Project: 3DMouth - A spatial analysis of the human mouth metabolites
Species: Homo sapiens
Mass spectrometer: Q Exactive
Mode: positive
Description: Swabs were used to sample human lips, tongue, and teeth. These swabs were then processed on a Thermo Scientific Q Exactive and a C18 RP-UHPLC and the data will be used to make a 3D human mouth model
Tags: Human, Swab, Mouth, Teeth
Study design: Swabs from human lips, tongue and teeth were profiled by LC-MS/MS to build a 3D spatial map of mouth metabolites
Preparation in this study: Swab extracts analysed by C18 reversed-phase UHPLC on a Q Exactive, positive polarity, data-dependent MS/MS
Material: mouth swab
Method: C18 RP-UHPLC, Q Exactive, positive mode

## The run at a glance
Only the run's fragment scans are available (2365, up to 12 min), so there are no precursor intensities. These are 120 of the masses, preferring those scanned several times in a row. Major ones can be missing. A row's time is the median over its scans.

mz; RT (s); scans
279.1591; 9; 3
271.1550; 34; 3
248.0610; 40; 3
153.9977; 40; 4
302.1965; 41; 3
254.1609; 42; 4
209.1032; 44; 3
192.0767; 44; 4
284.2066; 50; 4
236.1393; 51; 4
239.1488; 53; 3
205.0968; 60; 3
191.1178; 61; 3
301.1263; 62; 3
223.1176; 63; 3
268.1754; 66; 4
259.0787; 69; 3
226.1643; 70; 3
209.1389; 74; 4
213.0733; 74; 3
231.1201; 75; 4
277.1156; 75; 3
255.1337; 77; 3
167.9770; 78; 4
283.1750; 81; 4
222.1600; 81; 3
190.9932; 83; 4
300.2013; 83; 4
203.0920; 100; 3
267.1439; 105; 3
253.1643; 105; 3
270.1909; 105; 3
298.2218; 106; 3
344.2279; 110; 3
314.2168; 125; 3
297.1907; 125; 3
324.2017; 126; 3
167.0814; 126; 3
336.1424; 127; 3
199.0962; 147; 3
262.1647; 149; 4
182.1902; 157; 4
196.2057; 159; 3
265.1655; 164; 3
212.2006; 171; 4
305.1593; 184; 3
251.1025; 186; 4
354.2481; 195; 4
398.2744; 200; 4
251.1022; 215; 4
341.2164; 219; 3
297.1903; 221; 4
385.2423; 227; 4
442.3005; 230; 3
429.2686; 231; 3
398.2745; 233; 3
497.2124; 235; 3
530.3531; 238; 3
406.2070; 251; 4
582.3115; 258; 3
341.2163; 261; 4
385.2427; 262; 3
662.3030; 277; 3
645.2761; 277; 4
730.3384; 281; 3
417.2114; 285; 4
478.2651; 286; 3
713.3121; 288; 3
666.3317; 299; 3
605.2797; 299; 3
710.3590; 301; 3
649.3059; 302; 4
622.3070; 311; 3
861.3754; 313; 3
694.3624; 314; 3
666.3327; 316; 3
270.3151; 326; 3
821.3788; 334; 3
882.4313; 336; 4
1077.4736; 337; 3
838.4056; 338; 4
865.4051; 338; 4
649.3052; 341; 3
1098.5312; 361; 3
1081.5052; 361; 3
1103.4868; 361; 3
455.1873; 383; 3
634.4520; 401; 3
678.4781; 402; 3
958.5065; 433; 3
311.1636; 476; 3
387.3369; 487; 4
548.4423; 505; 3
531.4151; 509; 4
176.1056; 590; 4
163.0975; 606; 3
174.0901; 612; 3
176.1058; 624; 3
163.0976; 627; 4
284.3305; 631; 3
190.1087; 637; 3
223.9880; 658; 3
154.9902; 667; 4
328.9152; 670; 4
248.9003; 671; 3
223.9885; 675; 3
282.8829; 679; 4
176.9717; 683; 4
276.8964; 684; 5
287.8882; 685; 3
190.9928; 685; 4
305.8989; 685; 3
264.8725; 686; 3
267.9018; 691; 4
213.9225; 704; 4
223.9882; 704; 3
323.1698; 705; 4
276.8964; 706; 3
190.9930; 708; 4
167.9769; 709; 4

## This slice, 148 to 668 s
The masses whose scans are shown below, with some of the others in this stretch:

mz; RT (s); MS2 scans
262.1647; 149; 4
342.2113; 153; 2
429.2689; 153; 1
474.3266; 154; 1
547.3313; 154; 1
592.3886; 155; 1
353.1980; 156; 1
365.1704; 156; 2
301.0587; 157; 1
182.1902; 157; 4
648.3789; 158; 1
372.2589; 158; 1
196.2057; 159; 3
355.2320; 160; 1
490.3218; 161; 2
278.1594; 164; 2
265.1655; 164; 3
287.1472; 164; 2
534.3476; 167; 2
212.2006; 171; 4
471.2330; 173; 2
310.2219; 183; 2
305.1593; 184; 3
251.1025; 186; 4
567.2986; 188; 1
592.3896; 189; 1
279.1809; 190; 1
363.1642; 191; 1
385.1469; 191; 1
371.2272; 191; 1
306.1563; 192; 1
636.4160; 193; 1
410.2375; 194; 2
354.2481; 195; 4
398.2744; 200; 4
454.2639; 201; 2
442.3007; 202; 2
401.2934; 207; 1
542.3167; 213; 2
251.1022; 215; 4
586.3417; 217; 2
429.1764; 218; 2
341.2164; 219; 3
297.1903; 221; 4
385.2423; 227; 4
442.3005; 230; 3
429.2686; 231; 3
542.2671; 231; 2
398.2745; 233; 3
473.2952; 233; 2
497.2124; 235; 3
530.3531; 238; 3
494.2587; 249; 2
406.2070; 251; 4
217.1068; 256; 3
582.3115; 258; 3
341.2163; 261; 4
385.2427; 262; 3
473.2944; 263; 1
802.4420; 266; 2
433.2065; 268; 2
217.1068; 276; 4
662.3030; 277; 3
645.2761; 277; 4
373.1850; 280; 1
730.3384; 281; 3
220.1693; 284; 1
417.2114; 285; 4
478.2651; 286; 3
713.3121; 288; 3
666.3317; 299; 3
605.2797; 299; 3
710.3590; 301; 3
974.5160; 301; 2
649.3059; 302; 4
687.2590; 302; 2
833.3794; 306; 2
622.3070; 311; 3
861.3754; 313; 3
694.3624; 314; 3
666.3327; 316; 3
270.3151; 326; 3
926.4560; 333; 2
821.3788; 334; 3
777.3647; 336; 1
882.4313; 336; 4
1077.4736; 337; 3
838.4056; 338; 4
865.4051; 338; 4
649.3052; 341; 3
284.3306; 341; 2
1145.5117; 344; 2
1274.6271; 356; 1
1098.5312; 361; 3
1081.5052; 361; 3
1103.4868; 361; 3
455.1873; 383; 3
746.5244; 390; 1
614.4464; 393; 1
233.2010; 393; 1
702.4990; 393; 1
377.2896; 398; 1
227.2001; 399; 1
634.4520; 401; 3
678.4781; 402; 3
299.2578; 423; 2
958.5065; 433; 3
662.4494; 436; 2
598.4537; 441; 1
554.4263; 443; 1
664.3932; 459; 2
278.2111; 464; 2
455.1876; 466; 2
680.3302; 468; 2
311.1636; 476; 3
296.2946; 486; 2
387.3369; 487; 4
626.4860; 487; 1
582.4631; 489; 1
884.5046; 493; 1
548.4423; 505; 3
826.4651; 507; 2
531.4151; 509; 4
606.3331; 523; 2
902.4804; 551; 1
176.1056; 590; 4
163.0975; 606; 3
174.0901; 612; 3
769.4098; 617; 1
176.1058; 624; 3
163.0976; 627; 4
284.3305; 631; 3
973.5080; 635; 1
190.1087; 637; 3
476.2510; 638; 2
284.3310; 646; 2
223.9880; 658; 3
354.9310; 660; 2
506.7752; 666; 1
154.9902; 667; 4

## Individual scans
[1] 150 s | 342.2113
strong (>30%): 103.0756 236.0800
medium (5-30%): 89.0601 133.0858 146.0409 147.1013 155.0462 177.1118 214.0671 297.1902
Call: Ion C14H32NO8+, likely [M+NH4]+ of C14H28O8; structure open. A better scan would help confirm this. Confidence 0.73.
Chance of each structure for C14H28O8 [M+NH4]+:
- COCCOCCOCCOCCOCCOCCOC=O, p=24%
- something else, p=76%
Peak assignments:
- m/z 297.1902 C13H29O7+
- m/z 177.1118 C8H17O4+
- m/z 147.1013 C7H15O3+
- m/z 103.0756 C5H11O2+
- m/z 89.0601 C4H9O2+

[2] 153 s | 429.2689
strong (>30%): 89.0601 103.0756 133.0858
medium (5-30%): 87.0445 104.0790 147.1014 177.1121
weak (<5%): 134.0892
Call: [M+H]+ of C19H40O10, probably nonaethylene glycol monomethyl ether, COCCOCCOCCOCCOCCOCCOCCOCCOCCO. Confidence 0.76.
Chance of each structure for C19H40O10 [M+H]+:
- nonaethylene glycol monomethyl ether, COCCOCCOCCOCCOCCOCCOCCOCCOCCO, p=76%
- something else, p=24%
Peak assignments:
- m/z 177.1121 C8H17O4+
- m/z 147.1014 C7H15O3+ (piece *CCOCCOCCOC)
- m/z 103.0756 C5H11O2+ (piece *CCOCCOC)
- m/z 89.0601 C4H9O2+
- m/z 87.0445 C4H7O2+

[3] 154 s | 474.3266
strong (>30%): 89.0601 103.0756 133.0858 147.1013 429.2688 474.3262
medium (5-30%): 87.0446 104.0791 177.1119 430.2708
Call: Ion C21H48NO10+, likely [M+NH4]+ of C21H44O10; structure open. Confidence 0.91. Class: Organooxygen compounds. A better scan would help confirm this.
Peak assignments:
- m/z 474.3262 C21H48NO10+ (precursor)
- m/z 429.2688 C19H41O10+
- m/z 177.1119 C8H17O4+
- m/z 147.1013 C7H15O3+
- m/z 103.0756 C5H11O2+
- m/z 89.0601 C4H9O2+
- m/z 87.0446 C4H7O2+

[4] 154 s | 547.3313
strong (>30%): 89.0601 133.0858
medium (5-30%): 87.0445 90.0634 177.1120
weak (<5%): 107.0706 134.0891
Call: [M+H]+ of C24H50O13, probably dodecaethylene glycol, OCCOCCOCCOCCOCCOCCOCCOCCOCCOCCOCCOCCO. Confidence 0.84. Class: Organooxygen compounds.
Chance of each structure for C24H50O13 [M+H]+:
- dodecaethylene glycol, OCCOCCOCCOCCOCCOCCOCCOCCOCCOCCOCCOCCO, p=84%
- something else, p=16%
Peak assignments:
- m/z 177.1120 C8H17O4+ (piece *CCOCCOCCOCCO)
- m/z 107.0706 C4H11O3+ (piece *OCCOCCO)
- m/z 89.0601 C4H9O2+ (piece *CCOCCO)
- m/z 87.0445 C4H7O2+

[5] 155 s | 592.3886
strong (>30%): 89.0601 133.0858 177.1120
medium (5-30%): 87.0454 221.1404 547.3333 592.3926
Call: Ion C26H58NO13+, likely [M+NH4]+ of C26H54O13; structure open. Confidence 0.77. Class: Organooxygen compounds.
Chance of each structure for C26H54O13 [M+NH4]+:
- CCOCCOCCOCCOCCOCCOCCOCCOCCOCCOCCOCCOCCO, p=43%
- OCCOCCOCCOCCOCCOCCCCOCCOCCOCCOCCOCCOCCO, p=5%
- something else, p=52%
Peak assignments:
- m/z 592.3926 C26H58NO13+ (precursor)
- m/z 547.3333 C24H51O13+
- m/z 177.1120 C8H17O4+
- m/z 89.0601 C4H9O2+

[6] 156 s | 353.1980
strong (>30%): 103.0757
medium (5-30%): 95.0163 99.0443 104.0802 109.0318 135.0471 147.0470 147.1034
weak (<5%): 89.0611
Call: Tentative formulas, best first: C16H33O6S+, score 0.12. Low-mass fragments fit 103.0757 C5H11O2+, 99.0443 C5H7O2+.

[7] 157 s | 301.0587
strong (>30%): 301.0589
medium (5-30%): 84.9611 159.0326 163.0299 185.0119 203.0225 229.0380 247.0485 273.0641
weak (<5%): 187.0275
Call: Reads as metal adduct ion. Confidence 0.79.

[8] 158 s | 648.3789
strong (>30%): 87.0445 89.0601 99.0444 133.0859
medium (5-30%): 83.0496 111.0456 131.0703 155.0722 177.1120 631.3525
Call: Composition C28H58NO15+; not identified further. Confidence 0.97.
Peak assignments:
- m/z 631.3525 C28H55O15+
- m/z 177.1120 C8H17O4+
- m/z 131.0703 C6H11O3+
- m/z 99.0444 C5H7O2+
- m/z 89.0601 C4H9O2+
- m/z 87.0445 C4H7O2+
- m/z 83.0496 C5H7O+

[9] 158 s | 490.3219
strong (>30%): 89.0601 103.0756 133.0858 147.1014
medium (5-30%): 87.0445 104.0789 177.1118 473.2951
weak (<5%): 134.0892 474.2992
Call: [M+NH4]+ of C21H44O11, probably COCCOCCOCCOCCOCCOCCOCCOCCOCCOCCO. Confidence 0.75. Class: Organooxygen compounds.
Chance of each structure for C21H44O11 [M+NH4]+:
- COCCOCCOCCOCCOCCOCCOCCOCCOCCOCCO, p=75%
- something else, p=25%
Peak assignments:
- m/z 473.2951 C21H45O11+
- m/z 177.1118 C8H17O4+
- m/z 147.1014 C7H15O3+ (piece *CCOCCOCCOC)
- m/z 103.0756 C5H11O2+ (piece *CCOCCOC)
- m/z 89.0601 C4H9O2+
- m/z 87.0445 C4H7O2+

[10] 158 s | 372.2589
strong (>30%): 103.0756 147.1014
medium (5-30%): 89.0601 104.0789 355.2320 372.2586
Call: [M+NH4]+ of C16H34O8, probably COCCOCCOCCOCCOCCOCCOCCOC. Confidence 0.80.
Chance of each structure for C16H34O8 [M+NH4]+:
- COCCOCCOCCOCCOCCOCCOCCOC, p=80%
- something else, p=20%
Peak assignments:
- m/z 372.2586 C16H38NO8+ (precursor)
- m/z 355.2320 C16H35O8+
- m/z 147.1014 C7H15O3+ (piece *CCOCCOCCOC)
- m/z 103.0756 C5H11O2+ (piece *CCOCCOC)
- m/z 89.0601 C4H9O2+ (piece *COCCOC)

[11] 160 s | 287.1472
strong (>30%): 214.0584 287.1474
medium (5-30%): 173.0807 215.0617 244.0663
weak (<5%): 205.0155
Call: Ion formula probably C13H20N4NaO2+. Another ion of the same compound would help confirm this. Confidence 0.73.
Peak assignments:
- m/z 287.1474 C13H20N4NaO2+ (precursor)
- m/z 214.0584 C9H9N3NaO2+
- m/z 173.0807 C7H10N4Na+

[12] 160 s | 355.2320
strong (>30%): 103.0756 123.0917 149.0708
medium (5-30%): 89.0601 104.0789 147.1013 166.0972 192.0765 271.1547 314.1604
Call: Elutes with scan 10, and together they fit one molecule, C16H34O8, as [M+NH4]+ there and [M+H]+ here. [M+H]+ of C16H34O8; best candidate, uncertain: COCCOCCOCCOCCOCCOCCOCCOC. Some main peaks are unassigned, so the spectrum may be mixed.

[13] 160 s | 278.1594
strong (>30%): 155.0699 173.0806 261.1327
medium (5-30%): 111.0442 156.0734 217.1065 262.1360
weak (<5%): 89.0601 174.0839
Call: [M+NH4]+ of C12H20O6; best candidate, uncertain: 1,4,7,10-tetraoxacyclohexadecane-11,16-dione, O=C1CCCCC(=O)OCCOCCOCCO1. Confidence 0.61.
Chance of each structure for C12H20O6 [M+NH4]+:
- 1,4,7,10-tetraoxacyclohexadecane-11,16-dione, O=C1CCCCC(=O)OCCOCCOCCO1, p=61%
- something else, p=39%
Peak assignments:
- m/z 261.1327 C12H21O6+
- m/z 217.1065 C10H17O5+
- m/z 173.0806 C8H13O4+
- m/z 111.0442 C6H7O2+
- m/z 89.0601 C4H9O2+

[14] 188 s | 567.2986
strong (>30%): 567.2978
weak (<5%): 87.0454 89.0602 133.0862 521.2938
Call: Ion C24H48NaO13+, likely [M+Na]+ of C24H48O13; structure open. Another ion of the same compound would help confirm this. Confidence 0.86.
Peak assignments:
- m/z 567.2978 C24H48NaO13+ (precursor)
- m/z 521.2938 C23H46NaO11+
- m/z 89.0602 C4H9O2+

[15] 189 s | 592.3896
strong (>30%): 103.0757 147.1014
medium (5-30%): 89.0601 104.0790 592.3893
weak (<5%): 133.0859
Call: [M+NH4]+ of C26H54O13; best candidate, uncertain: COCCOCCOCCOCCOCCOCCOCCOCCOCCOCCOCCOCCOC. Confidence 0.58. Class: Organooxygen compounds.
Chance of each structure for C26H54O13 [M+NH4]+:
- COCCOCCOCCOCCOCCOCCOCCOCCOCCOCCOCCOCCOC, p=58%
- something else, p=42%
Peak assignments:
- m/z 592.3893 C26H58NO13+ (precursor)
- m/z 147.1014 C7H15O3+
- m/z 103.0757 C5H11O2+
- m/z 89.0601 C4H9O2+

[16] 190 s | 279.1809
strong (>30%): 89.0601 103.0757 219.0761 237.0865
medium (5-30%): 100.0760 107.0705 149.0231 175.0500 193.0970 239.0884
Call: Low-mass fragments fit 107.0705 C4H11O3+, 103.0757 C5H11O2+, 100.0760 C5H10NO+, 89.0601 C4H9O2+.

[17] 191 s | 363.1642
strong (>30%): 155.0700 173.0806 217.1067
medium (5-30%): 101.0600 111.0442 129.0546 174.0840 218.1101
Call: [M+H]+ of C16H26O9; best candidate, uncertain: O=C(O)CCCCC(=O)OCCOCCOC(=O)CCCCC(=O)O. Confidence 0.57. Class: Carboxylic acids and derivatives.
Chance of each structure for C16H26O9 [M+H]+:
- O=C(O)CCCCC(=O)OCCOCCOC(=O)CCCCC(=O)O, p=57%
- something else, p=43%
Peak assignments:
- m/z 217.1067 C10H17O5+
- m/z 173.0806 C8H13O4+
- m/z 129.0546 C6H9O3+
- m/z 111.0442 C6H7O2+
- m/z 101.0600 C5H9O2+

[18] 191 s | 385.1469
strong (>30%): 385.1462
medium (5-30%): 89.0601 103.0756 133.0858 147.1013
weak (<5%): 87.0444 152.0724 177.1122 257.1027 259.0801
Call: Elutes with scan 17, and together they fit one molecule, C16H26O9, as [M+H]+ there and [M+Na]+ here. So this ion is probably C16H26NaO9+.
Peak assignments:
- m/z 385.1462 C16H26NaO9+ (precursor)
- m/z 259.0801 C9H16NaO7+
- m/z 257.1027 C12H17O6+
- m/z 177.1122 C8H17O4+
- m/z 147.1013 C7H15O3+
- m/z 103.0756 C5H11O2+
- m/z 89.0601 C4H9O2+
- m/z 87.0444 C4H7O2+

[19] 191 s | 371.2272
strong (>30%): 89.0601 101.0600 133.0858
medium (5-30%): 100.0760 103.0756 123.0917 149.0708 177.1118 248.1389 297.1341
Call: [M+H]+ of C16H34O9; best candidate, uncertain: Octaethylene glycol, OCCOCCOCCOCCOCCOCCOCCOCCO. Confidence 0.54.
Chance of each structure for C16H34O9 [M+H]+:
- Octaethylene glycol, OCCOCCOCCOCCOCCOCCOCCOCCO, p=54%
- something else, p=46%
Peak assignments:
- m/z 177.1118 C8H17O4+
- m/z 103.0756 C5H11O2+
- m/z 101.0600 C5H9O2+
- m/z 89.0601 C4H9O2+

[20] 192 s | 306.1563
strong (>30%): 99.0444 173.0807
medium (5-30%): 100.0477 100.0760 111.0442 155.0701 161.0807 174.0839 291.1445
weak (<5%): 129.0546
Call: Low-mass fragments fit 100.0760 C5H10NO+, 99.0444 C5H7O2+.

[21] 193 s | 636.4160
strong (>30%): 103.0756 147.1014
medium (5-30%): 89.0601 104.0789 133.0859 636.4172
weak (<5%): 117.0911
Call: Ion C28H62NO14+, likely [M+NH4]+ of C28H58O14; structure open. Confidence 0.87. Class: Organooxygen compounds.
Chance of each structure for C28H58O14 [M+NH4]+:
- COCCOCCOCCOCCOCCOCCOCCOCCOCCOCCOCCOCCOCCOC, p=49%
- something else, p=51%
Peak assignments:
- m/z 636.4172 C28H62NO14+ (precursor)
- m/z 147.1014 C7H15O3+
- m/z 117.0911 C6H13O2+
- m/z 103.0756 C5H11O2+
- m/z 89.0601 C4H9O2+

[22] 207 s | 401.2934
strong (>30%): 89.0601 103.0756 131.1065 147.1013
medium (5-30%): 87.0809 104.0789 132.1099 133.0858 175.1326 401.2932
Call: Ion C18H42NO8+, likely [M+NH4]+ of C18H38O8; structure open. Confidence 0.93. Class: Organooxygen compounds. What was isolated is the M+1 isotope of that ion.

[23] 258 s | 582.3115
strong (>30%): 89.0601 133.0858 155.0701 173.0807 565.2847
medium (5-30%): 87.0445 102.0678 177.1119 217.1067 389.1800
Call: Ion C26H48NO13+, likely [M+NH4]+ of C26H44O13; structure open. Confidence 0.71.
Peak assignments:
- m/z 565.2847 C26H45O13+
- m/z 389.1800 C18H29O9+
- m/z 217.1067 C10H17O5+
- m/z 177.1119 C8H17O4+
- m/z 173.0807 C8H13O4+
- m/z 89.0601 C4H9O2+
- m/z 87.0445 C4H7O2+

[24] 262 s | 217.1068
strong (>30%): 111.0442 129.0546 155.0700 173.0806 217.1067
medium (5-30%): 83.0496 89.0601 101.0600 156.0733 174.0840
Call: Composition C10H17O5+; not identified further. May be an in-source fragment. Confidence 0.99.
Peak assignments:
- m/z 217.1067 C10H17O5+ (precursor)
- m/z 173.0806 C8H13O4+
- m/z 129.0546 C6H9O3+
- m/z 111.0442 C6H7O2+
- m/z 101.0600 C5H9O2+
- m/z 89.0601 C4H9O2+
- m/z 83.0496 C5H7O+

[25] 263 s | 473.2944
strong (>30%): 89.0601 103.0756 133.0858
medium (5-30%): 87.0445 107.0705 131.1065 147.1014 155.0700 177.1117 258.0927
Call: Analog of undecaethylene glycol (OCCOCCOCCOCCOCCOCCOCCOCCOCCOCCOCCO); mass difference -30.0106, -CH2O. 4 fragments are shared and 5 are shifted. That gives C21H44O11 ([M+H]+). The link is tentative.
Peak assignments:
- m/z 177.1117 C8H17O4+
- m/z 147.1014 C7H15O3+
- m/z 107.0705 C4H11O3+
- m/z 103.0756 C5H11O2+
- m/z 89.0601 C4H9O2+
- m/z 87.0445 C4H7O2+

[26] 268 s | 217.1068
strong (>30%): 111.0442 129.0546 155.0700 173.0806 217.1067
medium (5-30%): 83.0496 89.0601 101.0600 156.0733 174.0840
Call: Composition C10H17O5+; not identified further. May be an in-source fragment. Confidence 0.99.
Peak assignments:
- m/z 217.1067 C10H17O5+ (precursor)
- m/z 173.0806 C8H13O4+
- m/z 129.0546 C6H9O3+
- m/z 111.0442 C6H7O2+
- m/z 101.0600 C5H9O2+
- m/z 89.0601 C4H9O2+
- m/z 83.0496 C5H7O+

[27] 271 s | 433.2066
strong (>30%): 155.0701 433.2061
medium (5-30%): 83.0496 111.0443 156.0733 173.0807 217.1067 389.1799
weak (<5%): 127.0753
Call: Composition C20H33O10+; not identified further. Confidence 0.94. Class: Carboxylic acids and derivatives. May be an in-source fragment.
Peak assignments:
- m/z 433.2061 C20H33O10+ (precursor)
- m/z 389.1799 C18H29O9+
- m/z 217.1067 C10H17O5+
- m/z 173.0807 C8H13O4+
- m/z 127.0753 C7H11O2+
- m/z 111.0443 C6H7O2+
- m/z 83.0496 C5H7O+

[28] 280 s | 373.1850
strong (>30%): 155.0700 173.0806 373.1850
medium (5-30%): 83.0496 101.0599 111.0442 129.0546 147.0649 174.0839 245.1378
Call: Composition C18H29O8+; not identified further. Confidence 0.92.
Peak assignments:
- m/z 373.1850 C18H29O8+ (precursor)
- m/z 245.1378 C12H21O5+
- m/z 173.0806 C8H13O4+
- m/z 147.0649 C6H11O4+
- m/z 129.0546 C6H9O3+
- m/z 111.0442 C6H7O2+
- m/z 101.0599 C5H9O2+
- m/z 83.0496 C5H7O+

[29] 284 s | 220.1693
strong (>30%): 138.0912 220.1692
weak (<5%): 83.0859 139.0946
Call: Ion C14H22NO+, likely [M+H]+ of C14H21NO; structure open. Confidence 0.97.
Peak assignments:
- m/z 220.1692 C14H22NO+ (precursor)
- m/z 138.0912 C8H12NO+
- m/z 83.0859 C6H11+

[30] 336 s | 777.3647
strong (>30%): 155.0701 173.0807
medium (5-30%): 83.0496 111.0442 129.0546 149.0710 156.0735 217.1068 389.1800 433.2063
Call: Low-mass fragments fit 111.0442 C6H7O2+, 83.0496 C5H7O+.

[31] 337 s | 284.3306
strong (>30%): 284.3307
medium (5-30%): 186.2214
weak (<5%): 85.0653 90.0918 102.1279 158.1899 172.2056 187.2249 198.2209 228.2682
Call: Ion formula probably C19H42N+. Confidence 0.73.
Peak assignments:
- m/z 284.3307 C19H42N+ (precursor)
- m/z 228.2682 C15H34N+
- m/z 198.2209 C13H28N+
- m/z 186.2214 C12H28N+
- m/z 172.2056 C11H26N+
- m/z 158.1899 C10H24N+
- m/z 102.1279 C6H16N+

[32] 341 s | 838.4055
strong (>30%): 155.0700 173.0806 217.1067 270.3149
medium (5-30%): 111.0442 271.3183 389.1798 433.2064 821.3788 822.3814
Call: Composition C38H64NO19+; not identified further. Confidence 0.94.
Peak assignments:
- m/z 821.3788 C38H61O19+
- m/z 433.2064 C20H33O10+
- m/z 389.1798 C18H29O9+
- m/z 270.3149 C18H40N+
- m/z 217.1067 C10H17O5+
- m/z 173.0806 C8H13O4+
- m/z 111.0442 C6H7O2+

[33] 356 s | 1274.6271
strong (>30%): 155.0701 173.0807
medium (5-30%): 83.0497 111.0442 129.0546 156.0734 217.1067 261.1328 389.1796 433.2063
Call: Low-mass fragments fit 83.0497 C5H7O+.

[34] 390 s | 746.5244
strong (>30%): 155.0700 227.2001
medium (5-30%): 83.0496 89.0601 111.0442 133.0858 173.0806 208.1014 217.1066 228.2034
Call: Low-mass fragments fit 89.0601 C4H9O2+, 83.0496 C5H7O+.

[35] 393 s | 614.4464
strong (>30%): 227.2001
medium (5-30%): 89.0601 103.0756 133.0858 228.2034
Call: Tentatively CCCCCCCCCCCC(=O)OCCOCCOCCOCCOCCOCCOCCOCCOCCO or a related isomer (C30H60O11, [M+NH4]+). Confidence 0.61. Class: Fatty Acyls.
Peak assignments:
- m/z 227.2001 C14H27O2+
- m/z 103.0756 C5H11O2+
- m/z 89.0601 C4H9O2+

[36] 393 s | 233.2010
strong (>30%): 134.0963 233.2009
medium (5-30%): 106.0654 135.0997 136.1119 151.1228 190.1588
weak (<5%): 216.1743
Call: Ion C15H25N2+, likely [M+H]+ of C15H24N2; structure open. Confidence 0.96.
Peak assignments:
- m/z 233.2009 C15H25N2+ (precursor)
- m/z 216.1743 C15H22N+
- m/z 190.1588 C13H20N+
- m/z 151.1228 C9H15N2+
- m/z 136.1119 C9H14N+
- m/z 134.0963 C9H12N+
- m/z 106.0654 C7H8N+

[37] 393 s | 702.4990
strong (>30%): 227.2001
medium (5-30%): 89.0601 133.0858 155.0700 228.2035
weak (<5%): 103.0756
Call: [M+NH4]+ of C34H68O13; probably CCCCCCCCCCCC(=O)OCCOCCOCCOCCOCCOCCOCCOCCOCCOCCOCCO or a near isomer. Confidence 0.75. Class: Fatty Acyls.
Peak assignments:
- m/z 227.2001 C14H27O2+
- m/z 103.0756 C5H11O2+
- m/z 89.0601 C4H9O2+

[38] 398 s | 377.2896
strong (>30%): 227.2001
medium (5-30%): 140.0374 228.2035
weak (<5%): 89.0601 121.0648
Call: Ion C20H41O6+, likely [M+H]+ of C20H40O6; structure open. Confidence 0.99. Class: Fatty Acyls.
Chance of each structure for C20H40O6 [M+H]+:
- 2-[2-[2-(2-hydroxyethoxy)ethoxy]ethoxy]ethyl dodecanoate, CCCCCCCCCCCC(=O)OCCOCCOCCOCCO, p=48%
- something else, p=52%
Peak assignments:
- m/z 227.2001 C14H27O2+
- m/z 121.0648 C8H9O+
- m/z 89.0601 C4H9O2+

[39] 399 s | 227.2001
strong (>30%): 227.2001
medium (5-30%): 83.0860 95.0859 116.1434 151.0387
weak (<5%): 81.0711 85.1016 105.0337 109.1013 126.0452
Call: Ion formula probably C14H27O2+.

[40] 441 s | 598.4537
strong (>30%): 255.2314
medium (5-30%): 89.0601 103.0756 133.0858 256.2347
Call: Tentatively CCCCCCCCCCCCCC(=O)OCCOCCOCCOCCOCCOCCOCCOCCO or a related isomer (C30H60O10, [M+NH4]+). Confidence 0.65. Class: Fatty Acyls.
Peak assignments:
- m/z 255.2314 C16H31O2+
- m/z 103.0756 C5H11O2+
- m/z 89.0601 C4H9O2+

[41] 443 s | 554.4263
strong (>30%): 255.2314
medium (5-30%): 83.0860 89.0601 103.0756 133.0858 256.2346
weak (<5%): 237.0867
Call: [M+NH4]+ of C28H56O9; probably CCCCCCCCCCCCCC(=O)OCCOCCOCCOCCOCCOCCOCCO or a near isomer. Confidence 0.72. Class: Fatty Acyls.
Peak assignments:
- m/z 255.2314 C16H31O2+
- m/z 103.0756 C5H11O2+
- m/z 89.0601 C4H9O2+
- m/z 83.0860 C6H11+

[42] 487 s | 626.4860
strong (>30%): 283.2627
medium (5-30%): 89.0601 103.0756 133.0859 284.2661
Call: [M+NH4]+ of C32H64O10; probably CCCCCCCCCCCCCCCC(=O)OCCOCCOCCOCCOCCOCCOCCOCCO or a near isomer. Confidence 0.78. Class: Fatty Acyls.
Peak assignments:
- m/z 283.2627 C18H35O2+
- m/z 103.0756 C5H11O2+
- m/z 89.0601 C4H9O2+

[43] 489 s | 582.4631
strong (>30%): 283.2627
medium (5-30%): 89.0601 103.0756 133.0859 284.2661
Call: Tentative formulas, best first: C36H60N3O3+, score 0.12. Low-mass fragments fit 103.0756 C5H11O2+, 89.0601 C4H9O2+.

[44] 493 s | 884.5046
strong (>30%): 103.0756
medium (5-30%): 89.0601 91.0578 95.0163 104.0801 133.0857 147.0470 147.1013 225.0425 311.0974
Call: Low-mass fragments fit 103.0756 C5H11O2+, 89.0601 C4H9O2+.

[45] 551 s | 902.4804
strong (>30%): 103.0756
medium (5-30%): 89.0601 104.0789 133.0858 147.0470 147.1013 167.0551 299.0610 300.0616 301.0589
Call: Low-mass fragments fit 103.0756 C5H11O2+, 89.0601 C4H9O2+.

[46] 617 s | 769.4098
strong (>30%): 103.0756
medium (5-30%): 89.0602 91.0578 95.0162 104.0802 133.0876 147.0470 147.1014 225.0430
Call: Low-mass fragments fit 103.0756 C5H11O2+, 89.0602 C4H9O2+.

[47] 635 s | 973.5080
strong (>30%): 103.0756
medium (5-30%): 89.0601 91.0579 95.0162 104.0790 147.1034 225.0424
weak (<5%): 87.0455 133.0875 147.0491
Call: Low-mass fragments fit 103.0756 C5H11O2+, 89.0601 C4H9O2+.

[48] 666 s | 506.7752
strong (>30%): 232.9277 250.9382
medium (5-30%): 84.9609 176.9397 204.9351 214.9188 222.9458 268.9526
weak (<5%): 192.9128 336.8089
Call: Reads as inorganic or metal-containing ion. Confidence 0.80.

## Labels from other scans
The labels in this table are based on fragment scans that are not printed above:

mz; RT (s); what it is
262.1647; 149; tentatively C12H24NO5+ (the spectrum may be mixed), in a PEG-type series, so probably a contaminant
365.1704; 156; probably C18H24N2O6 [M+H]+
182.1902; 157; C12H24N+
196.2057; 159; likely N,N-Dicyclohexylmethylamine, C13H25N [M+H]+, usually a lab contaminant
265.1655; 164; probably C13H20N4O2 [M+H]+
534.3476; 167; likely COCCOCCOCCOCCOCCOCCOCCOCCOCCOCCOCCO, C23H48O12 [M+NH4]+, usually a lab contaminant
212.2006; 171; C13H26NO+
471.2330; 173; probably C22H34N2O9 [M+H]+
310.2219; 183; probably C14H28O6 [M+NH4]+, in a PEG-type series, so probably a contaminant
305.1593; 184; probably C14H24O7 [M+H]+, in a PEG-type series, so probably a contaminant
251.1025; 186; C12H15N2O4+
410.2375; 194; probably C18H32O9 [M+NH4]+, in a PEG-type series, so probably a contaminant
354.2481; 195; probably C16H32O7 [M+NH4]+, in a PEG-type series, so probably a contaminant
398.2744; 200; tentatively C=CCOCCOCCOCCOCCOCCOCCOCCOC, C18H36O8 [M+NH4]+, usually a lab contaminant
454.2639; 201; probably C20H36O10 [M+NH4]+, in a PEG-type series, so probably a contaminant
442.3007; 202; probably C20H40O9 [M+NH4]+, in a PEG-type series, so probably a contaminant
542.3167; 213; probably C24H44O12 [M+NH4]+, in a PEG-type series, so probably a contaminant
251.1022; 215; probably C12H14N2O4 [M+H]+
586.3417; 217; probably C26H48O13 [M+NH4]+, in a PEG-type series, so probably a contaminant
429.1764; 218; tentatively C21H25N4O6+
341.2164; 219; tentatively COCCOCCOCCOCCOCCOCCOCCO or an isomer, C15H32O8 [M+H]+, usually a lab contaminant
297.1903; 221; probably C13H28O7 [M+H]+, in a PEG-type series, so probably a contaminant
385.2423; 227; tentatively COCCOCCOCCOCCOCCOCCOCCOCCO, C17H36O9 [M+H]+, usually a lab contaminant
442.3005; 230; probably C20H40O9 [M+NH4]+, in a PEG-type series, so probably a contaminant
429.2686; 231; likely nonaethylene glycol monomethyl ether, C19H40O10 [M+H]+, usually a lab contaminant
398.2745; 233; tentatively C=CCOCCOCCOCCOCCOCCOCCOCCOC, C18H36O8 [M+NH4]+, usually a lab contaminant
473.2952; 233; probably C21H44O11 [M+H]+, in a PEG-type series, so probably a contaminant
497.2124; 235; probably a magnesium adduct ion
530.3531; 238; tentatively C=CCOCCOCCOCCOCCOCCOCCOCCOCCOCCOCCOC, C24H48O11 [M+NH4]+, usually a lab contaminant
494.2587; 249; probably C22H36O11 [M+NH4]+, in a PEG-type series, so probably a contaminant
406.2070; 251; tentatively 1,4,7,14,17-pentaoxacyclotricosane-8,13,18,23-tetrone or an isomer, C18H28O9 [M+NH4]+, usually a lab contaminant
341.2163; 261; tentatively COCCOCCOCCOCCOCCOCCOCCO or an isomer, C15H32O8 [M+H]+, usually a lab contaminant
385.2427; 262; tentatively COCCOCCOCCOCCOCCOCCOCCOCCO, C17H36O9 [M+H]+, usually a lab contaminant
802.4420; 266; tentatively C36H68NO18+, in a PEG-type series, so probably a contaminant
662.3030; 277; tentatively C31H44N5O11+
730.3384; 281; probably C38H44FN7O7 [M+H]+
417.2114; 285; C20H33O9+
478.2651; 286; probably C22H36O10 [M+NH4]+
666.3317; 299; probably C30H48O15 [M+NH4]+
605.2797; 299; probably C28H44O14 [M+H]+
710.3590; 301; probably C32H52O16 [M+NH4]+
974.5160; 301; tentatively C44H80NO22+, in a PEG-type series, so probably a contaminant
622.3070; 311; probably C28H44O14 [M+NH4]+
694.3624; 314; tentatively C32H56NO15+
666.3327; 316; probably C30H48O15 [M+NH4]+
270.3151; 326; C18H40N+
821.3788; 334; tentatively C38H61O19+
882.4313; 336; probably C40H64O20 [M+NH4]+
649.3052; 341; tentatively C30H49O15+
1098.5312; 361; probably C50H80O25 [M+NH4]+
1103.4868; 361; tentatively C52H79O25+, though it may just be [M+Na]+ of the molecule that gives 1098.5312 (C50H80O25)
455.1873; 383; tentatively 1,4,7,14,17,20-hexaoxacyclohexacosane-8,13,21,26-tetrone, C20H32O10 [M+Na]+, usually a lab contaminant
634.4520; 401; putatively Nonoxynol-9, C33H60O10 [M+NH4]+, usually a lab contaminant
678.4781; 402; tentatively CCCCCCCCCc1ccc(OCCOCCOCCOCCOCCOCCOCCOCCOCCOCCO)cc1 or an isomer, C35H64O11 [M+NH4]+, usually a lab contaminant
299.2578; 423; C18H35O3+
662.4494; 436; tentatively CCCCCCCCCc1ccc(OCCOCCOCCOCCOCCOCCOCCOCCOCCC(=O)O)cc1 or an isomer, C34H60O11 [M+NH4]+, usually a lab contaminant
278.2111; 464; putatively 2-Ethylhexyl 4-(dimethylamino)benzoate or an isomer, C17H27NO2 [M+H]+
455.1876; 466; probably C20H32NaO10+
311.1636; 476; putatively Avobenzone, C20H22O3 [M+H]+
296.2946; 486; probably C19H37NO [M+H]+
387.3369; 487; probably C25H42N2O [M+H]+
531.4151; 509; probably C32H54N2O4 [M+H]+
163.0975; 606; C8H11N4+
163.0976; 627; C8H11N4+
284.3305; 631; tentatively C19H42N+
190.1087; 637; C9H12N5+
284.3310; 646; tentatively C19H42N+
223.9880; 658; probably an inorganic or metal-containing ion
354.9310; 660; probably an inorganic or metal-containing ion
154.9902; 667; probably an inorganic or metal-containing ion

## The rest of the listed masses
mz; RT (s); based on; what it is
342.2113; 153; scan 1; probably C14H28O8 [M+NH4]+, in a PEG-type series, so probably a contaminant
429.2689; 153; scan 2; likely nonaethylene glycol monomethyl ether, C19H40O10 [M+H]+, usually a lab contaminant
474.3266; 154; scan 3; probably C21H44O10 [M+NH4]+
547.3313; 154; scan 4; likely dodecaethylene glycol, C24H50O13 [M+H]+, usually a lab contaminant
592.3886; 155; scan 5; probably C26H54O13 [M+NH4]+
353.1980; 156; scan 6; no label
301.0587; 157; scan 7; probably a metal adduct ion
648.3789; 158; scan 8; C28H58NO15+
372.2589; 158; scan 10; likely COCCOCCOCCOCCOCCOCCOCCOC, C16H34O8 [M+NH4]+, usually a lab contaminant
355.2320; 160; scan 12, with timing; probably [M+H]+ of the molecule that gives 372.2589 (likely COCCOCCOCCOCCOCCOCCOCCOC), usually a lab contaminant
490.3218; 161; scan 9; likely COCCOCCOCCOCCOCCOCCOCCOCCOCCOCCO, C21H44O11 [M+NH4]+, usually a lab contaminant
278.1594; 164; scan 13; tentatively 1,4,7,10-tetraoxacyclohexadecane-11,16-dione, C12H20O6 [M+NH4]+, usually a lab contaminant
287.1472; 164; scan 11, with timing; probably [M+Na]+ of the molecule that gives 265.1655 (C13H20N4O2)
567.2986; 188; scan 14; probably C24H48O13 [M+Na]+
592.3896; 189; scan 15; tentatively COCCOCCOCCOCCOCCOCCOCCOCCOCCOCCOCCOCCOC, C26H54O13 [M+NH4]+, usually a lab contaminant
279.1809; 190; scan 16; no label
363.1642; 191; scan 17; tentatively O=C(O)CCCCC(=O)OCCOCCOC(=O)CCCCC(=O)O, C16H26O9 [M+H]+, usually a lab contaminant
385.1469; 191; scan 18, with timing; probably [M+Na]+ of the molecule that gives 363.1642 (tentatively O=C(O)CCCCC(=O)OCCOCCOC(=O)CCCCC(=O)O), usually a lab contaminant
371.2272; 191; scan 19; tentatively Octaethylene glycol, C16H34O9 [M+H]+, usually a lab contaminant
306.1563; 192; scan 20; no label
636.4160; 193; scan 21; probably C28H58O14 [M+NH4]+, in a PEG-type series, so probably a contaminant
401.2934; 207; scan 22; perhaps an isotope peak of C18H42NO8+
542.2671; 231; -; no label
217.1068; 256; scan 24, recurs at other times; C10H17O5+ (perhaps background, or a peak's tail)
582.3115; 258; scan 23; probably C26H44O13 [M+NH4]+, in a PEG-type series, so probably a contaminant
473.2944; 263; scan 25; probably C21H44O11 [M+H]+
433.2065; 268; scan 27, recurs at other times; C20H33O10+ (perhaps background, or a peak's tail)
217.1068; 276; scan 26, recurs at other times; C10H17O5+ (perhaps background, or a peak's tail)
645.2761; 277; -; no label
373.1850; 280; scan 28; C18H29O8+
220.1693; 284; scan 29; probably C14H21NO [M+H]+
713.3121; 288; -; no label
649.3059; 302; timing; probably [M+H]+ of the molecule that gives 666.3317 (C30H48O15)
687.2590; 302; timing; probably [M+K]+ of the molecule that gives 666.3317 (C30H48O15)
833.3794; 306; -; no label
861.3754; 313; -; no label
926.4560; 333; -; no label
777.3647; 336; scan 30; no label
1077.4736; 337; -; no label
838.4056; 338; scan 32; C38H64NO19+
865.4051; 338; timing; probably [M+H]+ of the molecule that gives 882.4313 (C40H64O20)
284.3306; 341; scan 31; tentatively C19H42N+
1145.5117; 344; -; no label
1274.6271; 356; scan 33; no label
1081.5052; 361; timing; probably [M+H]+ of the molecule that gives 1098.5312 (C50H80O25)
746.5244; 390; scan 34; no label
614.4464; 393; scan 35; tentatively CCCCCCCCCCCC(=O)OCCOCCOCCOCCOCCOCCOCCOCCOCCO or an isomer, C30H60O11 [M+NH4]+, usually a lab contaminant
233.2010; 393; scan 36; probably C15H24N2 [M+H]+
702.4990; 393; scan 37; likely CCCCCCCCCCCC(=O)OCCOCCOCCOCCOCCOCCOCCOCCOCCOCCOCCO or an isomer, C34H68O13 [M+NH4]+, usually a lab contaminant
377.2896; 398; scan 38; probably C20H40O6 [M+H]+
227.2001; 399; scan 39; tentatively C14H27O2+
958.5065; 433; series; likely a PEG-type polymer or detergent, one of a series 44.026 Da apart in neutral mass
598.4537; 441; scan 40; tentatively CCCCCCCCCCCCCC(=O)OCCOCCOCCOCCOCCOCCOCCOCCO or an isomer, C30H60O10 [M+NH4]+, usually a lab contaminant
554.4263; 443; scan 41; likely CCCCCCCCCCCCCC(=O)OCCOCCOCCOCCOCCOCCOCCO or an isomer, C28H56O9 [M+NH4]+, usually a lab contaminant
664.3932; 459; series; likely a PEG-type polymer or detergent, one of a series 44.026 Da apart in neutral mass
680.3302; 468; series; likely a PEG-type polymer or detergent, one of a series 44.026 Da apart in neutral mass
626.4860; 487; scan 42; likely CCCCCCCCCCCCCCCC(=O)OCCOCCOCCOCCOCCOCCOCCOCCO or an isomer, C32H64O10 [M+NH4]+, usually a lab contaminant
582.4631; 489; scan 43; no label
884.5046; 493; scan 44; no label
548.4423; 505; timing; probably [M+NH4]+ of the molecule that gives 531.4151 (C32H54N2O4)
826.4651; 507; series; likely a PEG-type polymer or detergent, one of a series 44.026 Da apart in neutral mass
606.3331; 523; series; likely a PEG-type polymer or detergent, one of a series 44.026 Da apart in neutral mass
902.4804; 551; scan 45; no label
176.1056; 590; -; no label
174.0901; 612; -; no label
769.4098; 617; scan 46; no label
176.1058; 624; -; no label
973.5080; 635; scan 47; no label
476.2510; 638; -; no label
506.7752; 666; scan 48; probably an inorganic or metal-containing ion

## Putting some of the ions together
- At 158 s, 2 masses probably come from one molecule, likely COCCOCCOCCOCCOCCOCCOCCOC (C16H34O8), usually a lab contaminant: 372.2589 [M+NH4]+ and 355.2320 [M+H]+.
- At 164 s, 2 masses probably come from one molecule, C13H20N4O2: 265.1655 [M+H]+ and 287.1472 [M+Na]+.
- At 191 s, 2 masses probably come from one molecule, tentatively O=C(O)CCCCC(=O)OCCOCCOC(=O)CCCCC(=O)O (C16H26O9), usually a lab contaminant: 363.1642 [M+H]+ and 385.1469 [M+Na]+.
- At 299 s, 3 masses probably come from one molecule, C30H48O15: 666.3317 [M+NH4]+, 649.3059 [M+H]+ and 687.2590 [M+K]+.
- At 336 s, 2 masses probably come from one molecule, C40H64O20: 882.4313 [M+NH4]+ and 865.4051 [M+H]+.
- At 361 s, 2 masses probably come from one molecule, C50H80O25: 1098.5312 [M+NH4]+ and 1081.5052 [M+H]+.
- At 509 s, 2 masses probably come from one molecule, C32H54N2O4: 531.4151 [M+H]+ and 548.4423 [M+NH4]+.